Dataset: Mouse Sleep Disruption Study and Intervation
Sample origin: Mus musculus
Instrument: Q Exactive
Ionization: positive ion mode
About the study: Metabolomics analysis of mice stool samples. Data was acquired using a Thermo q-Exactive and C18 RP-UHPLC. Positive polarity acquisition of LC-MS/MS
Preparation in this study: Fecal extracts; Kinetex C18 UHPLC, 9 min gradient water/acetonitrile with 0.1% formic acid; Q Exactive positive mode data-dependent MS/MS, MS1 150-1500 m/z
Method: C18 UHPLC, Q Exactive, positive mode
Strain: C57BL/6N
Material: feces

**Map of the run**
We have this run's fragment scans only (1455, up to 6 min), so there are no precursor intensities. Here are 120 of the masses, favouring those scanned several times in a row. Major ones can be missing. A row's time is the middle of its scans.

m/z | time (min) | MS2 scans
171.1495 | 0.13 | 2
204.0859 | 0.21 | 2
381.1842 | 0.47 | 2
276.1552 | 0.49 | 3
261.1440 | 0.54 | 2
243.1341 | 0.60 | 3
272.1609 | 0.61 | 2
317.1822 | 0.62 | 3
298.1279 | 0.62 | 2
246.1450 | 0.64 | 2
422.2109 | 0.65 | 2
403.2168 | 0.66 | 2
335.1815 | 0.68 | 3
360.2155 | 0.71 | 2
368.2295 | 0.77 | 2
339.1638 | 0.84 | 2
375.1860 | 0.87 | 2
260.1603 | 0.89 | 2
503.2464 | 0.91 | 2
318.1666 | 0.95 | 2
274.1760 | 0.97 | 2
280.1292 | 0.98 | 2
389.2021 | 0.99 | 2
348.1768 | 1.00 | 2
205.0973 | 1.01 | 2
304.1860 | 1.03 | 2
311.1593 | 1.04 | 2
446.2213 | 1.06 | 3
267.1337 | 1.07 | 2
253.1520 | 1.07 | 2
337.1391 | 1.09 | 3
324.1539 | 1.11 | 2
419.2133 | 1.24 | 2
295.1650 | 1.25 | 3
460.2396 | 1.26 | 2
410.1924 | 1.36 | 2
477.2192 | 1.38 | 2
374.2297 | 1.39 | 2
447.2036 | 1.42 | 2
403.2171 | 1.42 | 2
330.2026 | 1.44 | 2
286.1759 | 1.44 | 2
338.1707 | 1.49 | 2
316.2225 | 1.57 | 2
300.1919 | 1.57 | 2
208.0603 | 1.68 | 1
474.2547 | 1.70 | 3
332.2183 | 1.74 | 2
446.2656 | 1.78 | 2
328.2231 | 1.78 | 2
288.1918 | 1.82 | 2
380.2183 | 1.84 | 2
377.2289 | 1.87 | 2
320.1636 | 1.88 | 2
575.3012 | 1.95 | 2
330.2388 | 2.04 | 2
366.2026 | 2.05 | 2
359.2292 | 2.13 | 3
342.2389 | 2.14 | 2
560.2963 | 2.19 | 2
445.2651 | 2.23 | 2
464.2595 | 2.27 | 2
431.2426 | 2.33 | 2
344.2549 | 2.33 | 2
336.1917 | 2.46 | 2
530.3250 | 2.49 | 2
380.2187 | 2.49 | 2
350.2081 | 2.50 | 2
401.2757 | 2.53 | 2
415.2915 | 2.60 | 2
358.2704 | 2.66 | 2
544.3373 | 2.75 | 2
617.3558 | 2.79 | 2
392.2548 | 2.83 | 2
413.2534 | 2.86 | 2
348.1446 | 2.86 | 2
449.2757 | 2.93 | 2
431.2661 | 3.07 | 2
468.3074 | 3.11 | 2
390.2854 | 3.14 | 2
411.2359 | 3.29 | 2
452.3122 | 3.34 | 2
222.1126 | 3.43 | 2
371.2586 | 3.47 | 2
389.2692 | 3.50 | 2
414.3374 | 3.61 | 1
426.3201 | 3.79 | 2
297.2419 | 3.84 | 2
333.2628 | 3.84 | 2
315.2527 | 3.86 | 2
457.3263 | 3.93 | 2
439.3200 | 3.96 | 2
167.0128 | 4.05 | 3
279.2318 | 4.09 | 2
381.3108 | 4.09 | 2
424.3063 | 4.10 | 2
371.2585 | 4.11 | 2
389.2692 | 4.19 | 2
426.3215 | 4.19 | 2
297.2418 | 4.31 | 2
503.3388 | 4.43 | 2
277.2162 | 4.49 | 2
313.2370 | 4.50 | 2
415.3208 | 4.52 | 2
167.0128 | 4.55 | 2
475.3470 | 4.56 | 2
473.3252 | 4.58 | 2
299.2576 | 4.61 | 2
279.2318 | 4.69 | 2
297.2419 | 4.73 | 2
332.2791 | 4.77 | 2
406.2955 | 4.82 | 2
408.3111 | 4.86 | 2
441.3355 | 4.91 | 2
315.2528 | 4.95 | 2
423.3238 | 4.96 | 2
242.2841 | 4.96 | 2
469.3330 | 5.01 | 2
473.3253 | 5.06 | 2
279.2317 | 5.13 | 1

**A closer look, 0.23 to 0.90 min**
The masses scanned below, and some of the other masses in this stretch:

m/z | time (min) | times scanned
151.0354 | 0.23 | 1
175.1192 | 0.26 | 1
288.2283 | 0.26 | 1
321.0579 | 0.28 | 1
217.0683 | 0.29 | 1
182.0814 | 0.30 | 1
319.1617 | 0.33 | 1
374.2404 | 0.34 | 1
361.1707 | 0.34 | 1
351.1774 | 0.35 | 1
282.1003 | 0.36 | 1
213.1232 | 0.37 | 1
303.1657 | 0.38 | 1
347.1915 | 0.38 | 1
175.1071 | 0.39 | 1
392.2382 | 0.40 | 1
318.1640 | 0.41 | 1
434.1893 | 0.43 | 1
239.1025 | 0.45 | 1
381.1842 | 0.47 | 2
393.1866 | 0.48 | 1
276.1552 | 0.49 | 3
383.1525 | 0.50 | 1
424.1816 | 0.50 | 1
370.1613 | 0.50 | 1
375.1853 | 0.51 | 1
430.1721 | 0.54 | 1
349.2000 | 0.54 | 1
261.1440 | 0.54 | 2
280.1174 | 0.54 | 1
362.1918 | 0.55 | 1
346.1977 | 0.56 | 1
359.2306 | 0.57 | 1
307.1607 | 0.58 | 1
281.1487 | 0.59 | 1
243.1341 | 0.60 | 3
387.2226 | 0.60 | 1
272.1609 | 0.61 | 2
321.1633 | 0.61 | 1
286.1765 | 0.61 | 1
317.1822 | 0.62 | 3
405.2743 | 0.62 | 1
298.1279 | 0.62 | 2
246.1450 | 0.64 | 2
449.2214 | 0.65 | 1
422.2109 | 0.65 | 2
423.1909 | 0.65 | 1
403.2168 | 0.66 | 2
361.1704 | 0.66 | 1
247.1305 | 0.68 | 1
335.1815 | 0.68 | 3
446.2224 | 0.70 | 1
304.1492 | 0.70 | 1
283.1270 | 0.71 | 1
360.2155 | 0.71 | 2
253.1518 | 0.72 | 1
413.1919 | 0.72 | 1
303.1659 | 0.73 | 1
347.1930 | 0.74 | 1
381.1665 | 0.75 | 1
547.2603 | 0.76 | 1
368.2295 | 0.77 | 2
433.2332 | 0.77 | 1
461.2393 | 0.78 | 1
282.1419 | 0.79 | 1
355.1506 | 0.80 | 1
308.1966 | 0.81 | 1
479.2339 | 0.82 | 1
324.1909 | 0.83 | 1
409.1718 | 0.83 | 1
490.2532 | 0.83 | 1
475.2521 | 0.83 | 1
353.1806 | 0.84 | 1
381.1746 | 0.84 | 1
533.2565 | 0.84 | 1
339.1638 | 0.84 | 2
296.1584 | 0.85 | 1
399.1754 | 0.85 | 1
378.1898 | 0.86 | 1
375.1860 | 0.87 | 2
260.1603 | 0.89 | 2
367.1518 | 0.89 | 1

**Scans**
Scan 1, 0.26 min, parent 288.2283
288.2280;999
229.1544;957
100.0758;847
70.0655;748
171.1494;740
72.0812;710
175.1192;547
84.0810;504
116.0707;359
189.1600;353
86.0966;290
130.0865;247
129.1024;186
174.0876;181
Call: Best ion formula, uncertain: C14H30N3O3+. (p = 0.58).
Fragment ions: 70.0655 C4H8N+ | 72.0812 C4H10N+ | 84.0810 C5H10N+ | 86.0966 C5H12N+ | 100.0758 C5H10NO+ | 116.0707 C5H10NO2+ | 130.0865 C6H12NO2+ | 171.1494 C9H19N2O+ | 174.0876 C6H12N3O3+ | 189.1600 C9H21N2O2+ loss of C5H9NO | 229.1544 C11H21N2O3+ loss of C3H9N | 288.2280 precursor

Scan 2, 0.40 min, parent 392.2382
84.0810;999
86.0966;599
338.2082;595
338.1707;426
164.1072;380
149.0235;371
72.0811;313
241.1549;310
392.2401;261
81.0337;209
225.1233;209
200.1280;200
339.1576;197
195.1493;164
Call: Losses from the precursor: 3 H2O to 338.2082. Low-mass fragments fit 86.0966 C5H12N+, 84.0810 C5H10N+, 81.0337 C5H5O+, 72.0811 C4H10N+.

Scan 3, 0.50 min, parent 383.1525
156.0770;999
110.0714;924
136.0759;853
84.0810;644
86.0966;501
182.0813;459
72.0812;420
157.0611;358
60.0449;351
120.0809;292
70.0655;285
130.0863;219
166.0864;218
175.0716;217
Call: Ion C14H24N4NaO7+, likely [M+Na]+ of C14H24N4O7; structure open. Another ion of the same compound would help confirm this. (p = 0.73).
Fragment ions: 60.0449 C2H6NO+ | 70.0655 C4H8N+ | 72.0812 C4H10N+ | 84.0810 C5H10N+ | 86.0966 C5H12N+ | 110.0714 C5H8N3+ | 130.0863 C6H12NO2+ | 136.0759 C8H10NO+ | 156.0770 C6H10N3O2+ | 157.0611 C6H9N2O3+ | 166.0864 C9H12NO2+ | 175.0716 C6H11N2O4+ | 182.0813 C9H12NO3+

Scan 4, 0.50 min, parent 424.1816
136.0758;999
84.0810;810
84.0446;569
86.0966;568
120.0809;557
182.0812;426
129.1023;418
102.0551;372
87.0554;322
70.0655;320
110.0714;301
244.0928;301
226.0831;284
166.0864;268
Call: Best ion formula, uncertain: C17H30NO11+. This scan alone may not settle the call. (p = 0.69).
Fragment ions: 166.0864 C9H12NO2+ | 182.0812 C9H12NO3+ | 226.0831 C11H14O5+•

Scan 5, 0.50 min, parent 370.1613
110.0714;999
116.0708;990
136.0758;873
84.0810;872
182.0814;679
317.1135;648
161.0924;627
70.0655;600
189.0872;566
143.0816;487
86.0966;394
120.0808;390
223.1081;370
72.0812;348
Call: [M+H]+ of C16H23N3O7; a weak lead is Ser-Thr-Tyr, CC(O)C(NC(=O)C(N)CO)C(=O)NC(Cc1ccc(O)cc1)C(=O)O or something close to it. (p = 0.50).
Fragment ions: 70.0655 C4H8N+ | 72.0812 C4H10N+ | 84.0810 C5H10N+ | 86.0966 C5H12N+ | 110.0714 C5H8N3+ | 116.0708 C5H10NO2+ | 136.0758 C8H10NO+ | 143.0816 C6H11N2O2+ | 161.0924 C6H13N2O3+ | 182.0814 C9H12NO3+ | 189.0872 C7H13N2O4+ | 223.1081 C11H15N2O3+ | 317.1135 C16H17N2O5+ loss of 2 H2O + NH3

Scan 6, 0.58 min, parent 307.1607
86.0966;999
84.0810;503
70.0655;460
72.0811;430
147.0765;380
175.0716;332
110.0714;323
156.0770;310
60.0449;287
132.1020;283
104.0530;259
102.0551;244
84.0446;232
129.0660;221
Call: Ranked ion formulas (unconfirmed): C11H23N4O6+, score 0.13. Low-mass fragments fit 147.0765 C5H11N2O3+, 129.0660 C5H9N2O2+, 102.0551 C4H8NO2+, 86.0966 C5H12N+, 84.0810 C5H10N+, 84.0446 C4H6NO+, 72.0811 C4H10N+, 70.0655 C4H8N+, 60.0449 C2H6NO+.

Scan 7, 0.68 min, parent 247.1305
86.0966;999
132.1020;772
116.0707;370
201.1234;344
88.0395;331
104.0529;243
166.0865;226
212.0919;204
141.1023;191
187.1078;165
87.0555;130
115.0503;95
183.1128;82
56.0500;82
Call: [M+H]+ of C10H18N2O5; a weak lead is Asp-Ile, CCC(C)C(NC(=O)C(N)CC(=O)O)C(=O)O or something close to it. (p = 0.63). Class: Carboxylic acids and derivatives.
Fragment ions: 56.0500 C3H6N+ | 86.0966 C5H12N+ | 87.0555 C3H7N2O+ | 88.0395 C3H6NO2+ | 115.0503 C4H7N2O2+ | 116.0707 C5H10NO2+ | 132.1020 C6H14NO2+ | 141.1023 C7H13N2O+ | 166.0865 C9H12NO2+ | 183.1128 C9H15N2O2+ loss of CH2O2 + H2O | 187.1078 C8H15N2O3+ loss of C2H4O2 | 201.1234 C9H17N2O3+ loss of CH2O2 | 212.0919 C10H14NO4+ loss of H2O + NH3

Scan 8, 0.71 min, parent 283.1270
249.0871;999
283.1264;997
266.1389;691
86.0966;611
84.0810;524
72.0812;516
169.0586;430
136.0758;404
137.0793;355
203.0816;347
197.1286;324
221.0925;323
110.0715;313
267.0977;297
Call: Ion C11H20N2NaO5+, likely [M+Na]+ of C11H20N2O5; structure open. (p = 0.89). Class: Carboxylic acids and derivatives.
Fragment ions: 72.0812 C4H10N+ | 84.0810 C5H10N+ | 86.0966 C5H12N+ | 136.0758 C8H10NO+ | 169.0586 C5H10N2NaO3+ | 197.1286 C10H17N2O2+ loss of CH3NaO3 | 283.1264 precursor

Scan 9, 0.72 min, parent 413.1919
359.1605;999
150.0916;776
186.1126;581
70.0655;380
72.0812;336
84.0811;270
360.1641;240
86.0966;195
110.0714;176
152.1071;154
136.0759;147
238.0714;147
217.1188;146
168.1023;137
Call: Ranked ion formulas (unconfirmed): C19H29N2O8+, score 0.72. If right, neutral C19H28N2O8, [M+H]+. Assuming C19H29N2O8+: fragments: 359.1605 C19H23N2O5+, 238.0714 C11H12NO5+, 217.1188 C9H17N2O4+, 186.1126 C9H16NO3+, 168.1023 C9H14NO2+, 152.1071 C9H14NO+, 150.0916 C9H12NO+, 136.0759 C8H10NO+, 86.0966 C5H12N+, 84.0811 C5H10N+, 72.0812 C4H10N+, 70.0655 C4H8N+. Losses from the precursor: 3 H2O to 359.1605.

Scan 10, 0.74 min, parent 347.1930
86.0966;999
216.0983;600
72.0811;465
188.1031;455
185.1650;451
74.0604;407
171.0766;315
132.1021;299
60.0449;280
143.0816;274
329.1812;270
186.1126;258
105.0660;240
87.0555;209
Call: [M+H]+ of C14H26N4O6; a weak lead is Ser-Gln-Ile, CCC(C)C(NC(=O)C(CCC(N)=O)NC(=O)C(N)CO)C(=O)O or something close to it. (p = 0.51).
Ranked candidates for C14H26N4O6 [M+H]+: 0.12 Ser-Gln-Ile, CCC(C)C(NC(=O)C(CCC(N)=O)NC(=O)C(N)CO)C(=O)O | 0.05 Gln-Ser-Ile, CCC(C)C(NC(=O)C(CO)NC(=O)C(N)CCC(N)=O)C(=O)O | 0.04 Ser-Gln-Leu, CC(C)CC(NC(=O)C(CCC(N)=O)NC(=O)C(N)CO)C(=O)O | 0.03 Gln-Ser-Leu, CC(C)CC(NC(=O)C(CO)NC(=O)C(N)CCC(N)=O)C(=O)O | 0.76 not listed
Fragment ions: 60.0449 C2H6NO+ | 72.0811 C4H10N+ | 74.0604 C3H8NO+ | 86.0966 C5H12N+ | 87.0555 C3H7N2O+ | 105.0660 C3H9N2O2+ | 132.1021 C6H14NO2+ | 143.0816 C6H11N2O2+ | 171.0766 C7H11N2O3+ | 185.1650 C10H21N2O+ | 186.1126 C9H16NO3+ | 188.1031 C7H14N3O3+ | 216.0983 C8H14N3O4+ | 329.1812 C14H25N4O5+ loss of H2O

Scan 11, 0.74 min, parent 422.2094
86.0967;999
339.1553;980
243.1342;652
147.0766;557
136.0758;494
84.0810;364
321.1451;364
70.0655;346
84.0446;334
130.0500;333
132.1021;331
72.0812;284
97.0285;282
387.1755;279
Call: Low-mass fragments fit 147.0766 C5H11N2O3+, 130.0500 C5H8NO3+, 86.0967 C5H12N+, 84.0810 C5H10N+, 84.0446 C4H6NO+, 72.0812 C4H10N+, 70.0655 C4H8N+.

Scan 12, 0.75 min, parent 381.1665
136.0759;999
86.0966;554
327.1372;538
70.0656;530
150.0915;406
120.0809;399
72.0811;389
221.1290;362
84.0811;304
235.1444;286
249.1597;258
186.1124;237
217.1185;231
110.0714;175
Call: Low-mass fragments fit 86.0966 C5H12N+, 84.0811 C5H10N+, 72.0811 C4H10N+, 70.0656 C4H8N+.

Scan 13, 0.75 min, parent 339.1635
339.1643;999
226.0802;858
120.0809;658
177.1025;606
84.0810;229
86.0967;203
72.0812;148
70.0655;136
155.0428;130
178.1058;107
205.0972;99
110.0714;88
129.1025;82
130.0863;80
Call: Ion C13H24N4NaO5+, likely [M+Na]+ of C13H24N4O5; structure open. (p = 0.74).
Fragment ions: 70.0655 C4H8N+ | 72.0812 C4H10N+ | 84.0810 C5H10N+ | 86.0967 C5H12N+ | 110.0714 C5H8N3+ | 130.0863 C6H12NO2+ | 155.0428 C4H8N2NaO3+ | 177.1025 C10H13N2O+ | 205.0972 C11H13N2O2+ | 226.0802 C7H13N3NaO4+ | 339.1643 precursor

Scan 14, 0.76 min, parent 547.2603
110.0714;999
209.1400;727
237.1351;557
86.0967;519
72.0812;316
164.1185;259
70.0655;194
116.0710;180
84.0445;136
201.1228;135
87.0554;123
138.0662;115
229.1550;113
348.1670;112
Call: Low-mass fragments fit 116.0710 C5H10NO2+, 87.0554 C3H7N2O+, 86.0967 C5H12N+, 84.0445 C4H6NO+, 72.0812 C4H10N+, 70.0655 C4H8N+.

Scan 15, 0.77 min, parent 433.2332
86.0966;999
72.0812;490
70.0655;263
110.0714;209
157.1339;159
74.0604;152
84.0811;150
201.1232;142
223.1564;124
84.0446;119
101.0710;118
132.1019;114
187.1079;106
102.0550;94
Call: Ranked ion formulas (unconfirmed): C23H33N2O6+, score 0.37. Low-mass fragments fit 157.1339 C8H17N2O+, 102.0550 C4H8NO2+, 101.0710 C4H9N2O+, 86.0966 C5H12N+, 84.0811 C5H10N+, 84.0446 C4H6NO+, 74.0604 C3H8NO+, 72.0812 C4H10N+, 70.0655 C4H8N+.

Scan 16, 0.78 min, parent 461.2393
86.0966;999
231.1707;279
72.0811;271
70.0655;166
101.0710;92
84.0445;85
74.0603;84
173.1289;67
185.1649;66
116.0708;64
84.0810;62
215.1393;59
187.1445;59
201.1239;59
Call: Ranked ion formulas (unconfirmed): C23H33N4O6+, score 0.13. Low-mass fragments fit 116.0708 C5H10NO2+, 101.0710 C4H9N2O+, 86.0966 C5H12N+, 84.0810 C5H10N+, 84.0445 C4H6NO+, 74.0603 C3H8NO+, 72.0811 C4H10N+, 70.0655 C4H8N+.

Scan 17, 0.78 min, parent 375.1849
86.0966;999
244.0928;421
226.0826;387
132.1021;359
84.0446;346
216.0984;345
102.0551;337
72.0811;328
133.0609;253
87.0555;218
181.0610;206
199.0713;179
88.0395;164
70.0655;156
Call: [M+H]+ of C15H26N4O7; a weak lead is Asn-Glu-Ile, CCC(C)C(NC(=O)C(CCC(=O)O)NC(=O)C(N)CC(N)=O)C(=O)O or something close to it. (p = 0.52).
Ranked candidates for C15H26N4O7 [M+H]+: 0.34 Asn-Glu-Ile, CCC(C)C(NC(=O)C(CCC(=O)O)NC(=O)C(N)CC(N)=O)C(=O)O | 0.03 Asn-Glu-Leu, CC(C)CC(NC(=O)C(CCC(=O)O)NC(=O)C(N)CC(N)=O)C(=O)O | 0.63 not listed
Fragment ions: 70.0655 C4H8N+ | 72.0811 C4H10N+ | 84.0446 C4H6NO+ | 86.0966 C5H12N+ | 87.0555 C3H7N2O+ | 88.0395 C3H6NO2+ | 102.0551 C4H8NO2+ | 132.1021 C6H14NO2+ | 133.0609 C4H9N2O3+ | 181.0610 C8H9N2O3+ | 199.0713 C8H11N2O4+ | 216.0984 C8H14N3O4+ | 226.0826 C9H12N3O4+ | 244.0928 C9H14N3O5+

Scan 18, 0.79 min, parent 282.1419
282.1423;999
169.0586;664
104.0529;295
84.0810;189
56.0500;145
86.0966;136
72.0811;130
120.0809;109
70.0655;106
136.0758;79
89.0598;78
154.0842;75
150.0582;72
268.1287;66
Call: Ion C11H21N3NaO4+, likely [M+Na]+ of C11H21N3O4; structure open. (p = 0.78).
Fragment ions: 56.0500 C3H6N+ | 70.0655 C4H8N+ | 72.0811 C4H10N+ | 84.0810 C5H10N+ | 86.0966 C5H12N+ | 89.0598 C4H9O2+ | 136.0758 C8H10NO+ | 154.0842 C6H13NNaO2+ | 169.0586 C5H10N2NaO3+ | 268.1287 C10H19N3NaO4+ loss of CH2 | 282.1423 precursor

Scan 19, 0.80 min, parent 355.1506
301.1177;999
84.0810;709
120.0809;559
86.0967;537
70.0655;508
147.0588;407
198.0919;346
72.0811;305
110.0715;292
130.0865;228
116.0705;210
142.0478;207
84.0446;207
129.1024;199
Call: Best ion formula, uncertain: C16H23N2O7+. This scan alone may not settle the call. (p = 0.74).
Fragment ions: 70.0655 C4H8N+ | 72.0811 C4H10N+ | 84.0446 C4H6NO+ | 84.0810 C5H10N+ | 86.0967 C5H12N+ | 116.0705 C5H10NO2+ | 130.0865 C6H12NO2+ | 198.0919 C13H12NO+ | 301.1177 C16H17N2O4+ loss of 3 H2O

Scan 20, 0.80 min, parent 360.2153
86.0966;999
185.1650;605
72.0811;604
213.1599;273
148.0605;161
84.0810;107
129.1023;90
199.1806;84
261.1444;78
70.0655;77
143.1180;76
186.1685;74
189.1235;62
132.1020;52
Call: [M+H]+ of C16H29N3O6; a weak lead is Leu-Val-Glu, CC(C)CC(N)C(=O)NC(C(=O)NC(CCC(=O)O)C(=O)O)C(C)C or something close to it. (p = 0.51).
Ranked candidates for C16H29N3O6 [M+H]+: 0.08 Leu-Val-Glu, CC(C)CC(N)C(=O)NC(C(=O)NC(CCC(=O)O)C(=O)O)C(C)C | 0.06 Val-Leu-Glu, CC(C)CC(NC(=O)C(N)C(C)C)C(=O)NC(CCC(=O)O)C(=O)O | 0.86 not listed
Fragment ions: 70.0655 C4H8N+ | 72.0811 C4H10N+ | 84.0810 C5H10N+ | 86.0966 C5H12N+ | 132.1020 C6H14NO2+ | 143.1180 C7H15N2O+ | 148.0605 C5H10NO4+ | 185.1650 C10H21N2O+ | 189.1235 C8H17N2O3+ | 199.1806 C11H23N2O+ | 213.1599 C11H21N2O2+ | 261.1444 C11H21N2O5+ loss of C5H9NO

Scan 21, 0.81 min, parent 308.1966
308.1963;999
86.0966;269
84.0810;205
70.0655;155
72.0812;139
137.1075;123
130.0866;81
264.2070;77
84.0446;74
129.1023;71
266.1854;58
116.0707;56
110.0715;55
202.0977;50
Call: Composition C16H26N3O3+; not identified further. This scan alone may not settle the call. (p = 0.91).
Fragment ions: 70.0655 C4H8N+ | 72.0812 C4H10N+ | 84.0446 C4H6NO+ | 84.0810 C5H10N+ | 86.0966 C5H12N+ | 110.0715 C5H8N3+ | 116.0707 C5H10NO2+ | 130.0866 C6H12NO2+ | 137.1075 C8H13N2+ | 264.2070 C15H26N3O+ loss of CO2 | 266.1854 C14H24N3O2+ loss of C2H2O | 308.1963 precursor

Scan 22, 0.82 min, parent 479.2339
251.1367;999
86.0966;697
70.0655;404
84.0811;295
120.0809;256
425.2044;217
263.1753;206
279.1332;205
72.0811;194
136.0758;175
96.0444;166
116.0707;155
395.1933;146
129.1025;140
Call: Losses from the precursor: 3 H2O to 425.2044. Low-mass fragments fit 116.0707 C5H10NO2+, 86.0966 C5H12N+, 84.0811 C5H10N+, 72.0811 C4H10N+, 70.0655 C4H8N+.

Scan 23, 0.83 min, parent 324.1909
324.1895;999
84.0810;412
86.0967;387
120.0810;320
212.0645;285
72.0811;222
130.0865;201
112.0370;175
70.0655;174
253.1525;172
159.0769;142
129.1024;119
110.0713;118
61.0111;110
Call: Best ion formula, uncertain: C14H27N3NaO4+. (p = 0.57).
Fragment ions: 70.0655 C4H8N+ | 72.0811 C4H10N+ | 84.0810 C5H10N+ | 86.0967 C5H12N+ | 110.0713 C5H8N3+ | 112.0370 C3H7NNaO2+ | 130.0865 C6H12NO2+ | 159.0769 C6H11N2O3+ | 212.0645 C6H11N3NaO4+ | 253.1525 C11H22N2NaO3+ loss of C3H5NO | 324.1895 precursor

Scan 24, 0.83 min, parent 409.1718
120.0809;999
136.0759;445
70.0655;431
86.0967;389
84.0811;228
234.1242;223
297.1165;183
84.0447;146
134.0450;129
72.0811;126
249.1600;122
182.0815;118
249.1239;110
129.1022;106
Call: Best ion formula, uncertain: C18H25N4O7+. Another ion of the same compound would help confirm this. (p = 0.76).
Fragment ions: 70.0655 C4H8N+ | 72.0811 C4H10N+ | 84.0447 C4H6NO+ | 84.0811 C5H10N+ | 86.0967 C5H12N+ | 134.0450 C4H8NO4+ | 136.0759 C8H10NO+ | 182.0815 C9H12NO3+ | 234.1242 C12H16N3O2+ | 249.1239 C13H17N2O3+ | 249.1600 C14H21N2O2+

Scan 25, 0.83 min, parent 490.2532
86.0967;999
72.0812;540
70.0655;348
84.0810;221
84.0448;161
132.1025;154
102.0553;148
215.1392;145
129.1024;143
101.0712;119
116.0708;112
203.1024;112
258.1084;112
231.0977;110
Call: Ion C20H36N5O9+, likely [M+H]+ of C20H35N5O9; structure open. This scan alone may not settle the call. (p = 0.87).
Fragment ions: 70.0655 C4H8N+ | 72.0812 C4H10N+ | 84.0448 C4H6NO+ | 84.0810 C5H10N+ | 86.0967 C5H12N+ | 101.0712 C4H9N2O+ | 102.0553 C4H8NO2+ | 116.0708 C5H10NO2+ | 132.1025 C6H14NO2+ | 203.1024 C8H15N2O4+ | 215.1392 C10H19N2O3+ | 231.0977 C9H15N2O5+ | 258.1084 C10H16N3O5+

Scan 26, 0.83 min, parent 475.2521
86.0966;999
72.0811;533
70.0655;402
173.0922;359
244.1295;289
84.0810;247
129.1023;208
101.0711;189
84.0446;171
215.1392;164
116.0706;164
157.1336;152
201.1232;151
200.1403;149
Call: Ion C19H35N6O8+, likely [M+H]+ of C19H34N6O8; structure open. (p = 0.85). Class: Polypeptides. This scan alone may not settle the call.
Ranked candidates for C19H34N6O8 [M+H]+: 0.07 CC(C)CC(NC(=O)C(NC(=O)C(CC(N)=O)NC(=O)C(N)CCC(N)=O)C(C)O)C(=O)O (in silico) | 0.03 CCC(C)C(NC(=O)C(NC(=O)C(CC(N)=O)NC(=O)C(N)CCC(N)=O)C(C)O)C(=O)O (in silico) | 0.90 not listed
Fragment ions: 70.0655 C4H8N+ | 72.0811 C4H10N+ | 84.0446 C4H6NO+ | 84.0810 C5H10N+ | 86.0966 C5H12N+ | 101.0711 C4H9N2O+ | 116.0706 C5H10NO2+ | 157.1336 C8H17N2O+ | 173.0922 C7H13N2O3+ | 200.1403 C9H18N3O2+ | 201.1232 C9H17N2O3+ | 215.1392 C10H19N2O3+ | 244.1295 C10H18N3O4+

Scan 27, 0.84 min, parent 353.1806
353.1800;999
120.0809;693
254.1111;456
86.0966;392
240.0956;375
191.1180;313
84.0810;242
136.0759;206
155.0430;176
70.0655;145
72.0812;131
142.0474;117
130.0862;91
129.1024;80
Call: [M+Na]+ of C14H26N4O5; a weak lead is Asn-Val-Val, CC(C)C(NC(=O)C(NC(=O)C(N)CC(N)=O)C(C)C)C(=O)O or something close to it. Another ion of the same compound would help confirm this. (p = 0.51).
Fragment ions: 70.0655 C4H8N+ | 72.0812 C4H10N+ | 84.0810 C5H10N+ | 86.0966 C5H12N+ | 130.0862 C6H12NO2+ | 136.0759 C8H10NO+ | 142.0474 C4H9NNaO3+ | 155.0430 C4H8N2NaO3+ | 191.1180 C11H15N2O+ | 240.0956 C8H15N3NaO4+ | 254.1111 C9H17N3NaO4+ loss of C5H9NO | 353.1800 precursor

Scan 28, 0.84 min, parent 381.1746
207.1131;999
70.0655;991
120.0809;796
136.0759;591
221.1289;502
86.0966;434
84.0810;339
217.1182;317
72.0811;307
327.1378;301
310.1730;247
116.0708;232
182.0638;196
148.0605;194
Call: Low-mass fragments fit 116.0708 C5H10NO2+, 86.0966 C5H12N+, 84.0810 C5H10N+, 72.0811 C4H10N+, 70.0655 C4H8N+.

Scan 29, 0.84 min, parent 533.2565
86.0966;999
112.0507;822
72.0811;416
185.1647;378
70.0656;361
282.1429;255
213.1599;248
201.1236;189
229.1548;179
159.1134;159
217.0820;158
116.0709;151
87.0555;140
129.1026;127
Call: Low-mass fragments fit 116.0709 C5H10NO2+, 87.0555 C3H7N2O+, 86.0966 C5H12N+, 72.0811 C4H10N+, 70.0656 C4H8N+.

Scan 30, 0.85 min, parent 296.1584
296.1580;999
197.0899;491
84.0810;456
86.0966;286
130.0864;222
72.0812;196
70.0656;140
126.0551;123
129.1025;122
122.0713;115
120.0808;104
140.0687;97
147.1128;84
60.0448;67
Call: Ion C12H23N3NaO4+, likely [M+Na]+ of C12H23N3O4; structure open. (p = 0.74).
Fragment ions: 60.0448 C2H6NO+ | 70.0656 C4H8N+ | 72.0812 C4H10N+ | 84.0810 C5H10N+ | 86.0966 C5H12N+ | 122.0713 C6H8N3+ | 126.0551 C6H8NO2+ | 130.0864 C6H12NO2+ | 140.0687 C5H11NNaO2+ | 147.1128 C6H15N2O2+ | 197.0899 C7H14N2NaO3+ loss of C5H9NO | 296.1580 precursor

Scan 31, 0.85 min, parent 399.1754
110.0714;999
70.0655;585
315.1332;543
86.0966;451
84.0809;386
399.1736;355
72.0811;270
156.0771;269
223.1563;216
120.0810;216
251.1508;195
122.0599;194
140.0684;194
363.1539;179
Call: Losses from the precursor: 2 H2O to 363.1539. Low-mass fragments fit 86.0966 C5H12N+, 84.0809 C5H10N+, 72.0811 C4H10N+, 70.0655 C4H8N+.

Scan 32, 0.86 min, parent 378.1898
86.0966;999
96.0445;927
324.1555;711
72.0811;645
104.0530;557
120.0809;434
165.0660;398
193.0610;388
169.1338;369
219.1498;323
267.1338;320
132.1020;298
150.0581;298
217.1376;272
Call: Low-mass fragments fit 86.0966 C5H12N+, 72.0811 C4H10N+.

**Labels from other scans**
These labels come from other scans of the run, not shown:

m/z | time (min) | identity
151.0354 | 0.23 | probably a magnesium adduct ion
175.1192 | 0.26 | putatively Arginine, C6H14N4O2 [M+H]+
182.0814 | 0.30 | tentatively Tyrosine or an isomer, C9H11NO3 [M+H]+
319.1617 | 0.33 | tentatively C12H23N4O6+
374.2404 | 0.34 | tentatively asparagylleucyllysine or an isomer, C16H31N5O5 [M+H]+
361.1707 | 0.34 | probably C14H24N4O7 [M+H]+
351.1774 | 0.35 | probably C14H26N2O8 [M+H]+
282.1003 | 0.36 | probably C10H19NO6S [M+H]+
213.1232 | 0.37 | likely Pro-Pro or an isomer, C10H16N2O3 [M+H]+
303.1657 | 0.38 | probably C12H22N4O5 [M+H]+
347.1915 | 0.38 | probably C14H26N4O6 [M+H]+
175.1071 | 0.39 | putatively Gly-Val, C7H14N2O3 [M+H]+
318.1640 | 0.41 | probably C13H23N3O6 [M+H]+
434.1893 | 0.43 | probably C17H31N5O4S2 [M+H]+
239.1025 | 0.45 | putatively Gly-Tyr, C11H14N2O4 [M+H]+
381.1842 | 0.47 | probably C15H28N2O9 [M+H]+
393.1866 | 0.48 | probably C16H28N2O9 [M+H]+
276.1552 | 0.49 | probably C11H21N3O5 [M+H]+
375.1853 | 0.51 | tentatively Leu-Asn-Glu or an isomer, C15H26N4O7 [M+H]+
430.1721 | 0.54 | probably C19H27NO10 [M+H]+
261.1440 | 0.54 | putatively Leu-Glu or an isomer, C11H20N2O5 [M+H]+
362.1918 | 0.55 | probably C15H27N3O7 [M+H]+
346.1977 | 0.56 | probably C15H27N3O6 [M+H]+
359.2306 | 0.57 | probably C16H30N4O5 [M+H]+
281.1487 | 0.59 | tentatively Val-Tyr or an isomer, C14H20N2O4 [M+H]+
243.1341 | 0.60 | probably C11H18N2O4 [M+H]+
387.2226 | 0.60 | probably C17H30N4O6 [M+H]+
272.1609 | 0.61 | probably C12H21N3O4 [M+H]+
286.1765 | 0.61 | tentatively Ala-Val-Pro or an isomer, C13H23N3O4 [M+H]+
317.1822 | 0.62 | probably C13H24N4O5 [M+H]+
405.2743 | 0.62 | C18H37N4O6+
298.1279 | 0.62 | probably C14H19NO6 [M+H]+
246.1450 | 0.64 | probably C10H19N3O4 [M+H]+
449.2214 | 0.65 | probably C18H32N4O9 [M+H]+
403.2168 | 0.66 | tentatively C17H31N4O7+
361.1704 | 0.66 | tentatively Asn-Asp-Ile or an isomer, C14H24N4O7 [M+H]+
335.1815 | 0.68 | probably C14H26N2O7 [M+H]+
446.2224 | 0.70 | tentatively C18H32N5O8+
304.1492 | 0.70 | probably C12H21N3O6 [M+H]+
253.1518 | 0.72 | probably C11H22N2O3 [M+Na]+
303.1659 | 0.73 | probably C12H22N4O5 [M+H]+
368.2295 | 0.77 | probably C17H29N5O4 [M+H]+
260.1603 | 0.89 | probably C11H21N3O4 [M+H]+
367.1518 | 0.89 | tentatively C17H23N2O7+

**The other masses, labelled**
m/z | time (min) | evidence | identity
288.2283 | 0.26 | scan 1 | tentatively C14H30N3O3+
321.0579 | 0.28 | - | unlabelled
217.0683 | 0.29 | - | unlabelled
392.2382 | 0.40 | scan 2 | unlabelled
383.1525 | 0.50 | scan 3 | probably C14H24N4O7 [M+Na]+
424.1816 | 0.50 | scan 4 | tentatively C17H30NO11+
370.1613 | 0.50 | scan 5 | tentatively Ser-Thr-Tyr or an isomer, C16H23N3O7 [M+H]+
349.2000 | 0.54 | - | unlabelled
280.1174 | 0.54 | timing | probably [M+H-H2O]+ of the molecule that gives 298.1279 (C14H19NO6)
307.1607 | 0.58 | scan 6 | unlabelled
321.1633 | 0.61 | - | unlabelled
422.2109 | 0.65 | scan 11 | unlabelled
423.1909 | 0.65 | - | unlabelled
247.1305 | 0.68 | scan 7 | tentatively Asp-Ile or an isomer, C10H18N2O5 [M+H]+
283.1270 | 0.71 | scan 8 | probably C11H20N2O5 [M+Na]+
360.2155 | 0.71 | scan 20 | tentatively Leu-Val-Glu or an isomer, C16H29N3O6 [M+H]+
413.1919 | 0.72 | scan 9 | unlabelled
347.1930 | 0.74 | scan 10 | tentatively Ser-Gln-Ile or an isomer, C14H26N4O6 [M+H]+
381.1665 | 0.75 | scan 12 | unlabelled
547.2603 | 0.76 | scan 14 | unlabelled
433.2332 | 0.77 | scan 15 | unlabelled
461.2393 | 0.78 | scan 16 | unlabelled
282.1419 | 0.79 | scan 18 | probably C11H21N3O4 [M+Na]+
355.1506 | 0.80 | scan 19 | tentatively C16H23N2O7+
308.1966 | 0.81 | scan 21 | probably C16H26N3O3+
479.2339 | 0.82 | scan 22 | unlabelled
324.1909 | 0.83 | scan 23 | tentatively C14H27N3NaO4+
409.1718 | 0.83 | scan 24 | tentatively C18H25N4O7+
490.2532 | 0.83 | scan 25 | probably C20H35N5O9 [M+H]+
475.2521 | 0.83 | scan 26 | probably C19H34N6O8 [M+H]+
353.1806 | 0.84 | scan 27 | tentatively Asn-Val-Val or an isomer, C14H26N4O5 [M+Na]+
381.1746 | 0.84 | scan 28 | unlabelled
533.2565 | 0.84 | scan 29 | unlabelled
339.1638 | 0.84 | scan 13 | probably C13H24N4O5 [M+Na]+
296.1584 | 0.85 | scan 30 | probably C12H23N3O4 [M+Na]+
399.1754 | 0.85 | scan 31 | unlabelled
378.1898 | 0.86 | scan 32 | unlabelled
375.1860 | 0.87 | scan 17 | tentatively Asn-Glu-Ile or an isomer, C15H26N4O7 [M+H]+

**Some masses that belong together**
- At 0.62 min, 2 masses probably come from one molecule, C14H19NO6: 298.1279 [M+H]+ and 280.1174 [M+H-H2O]+.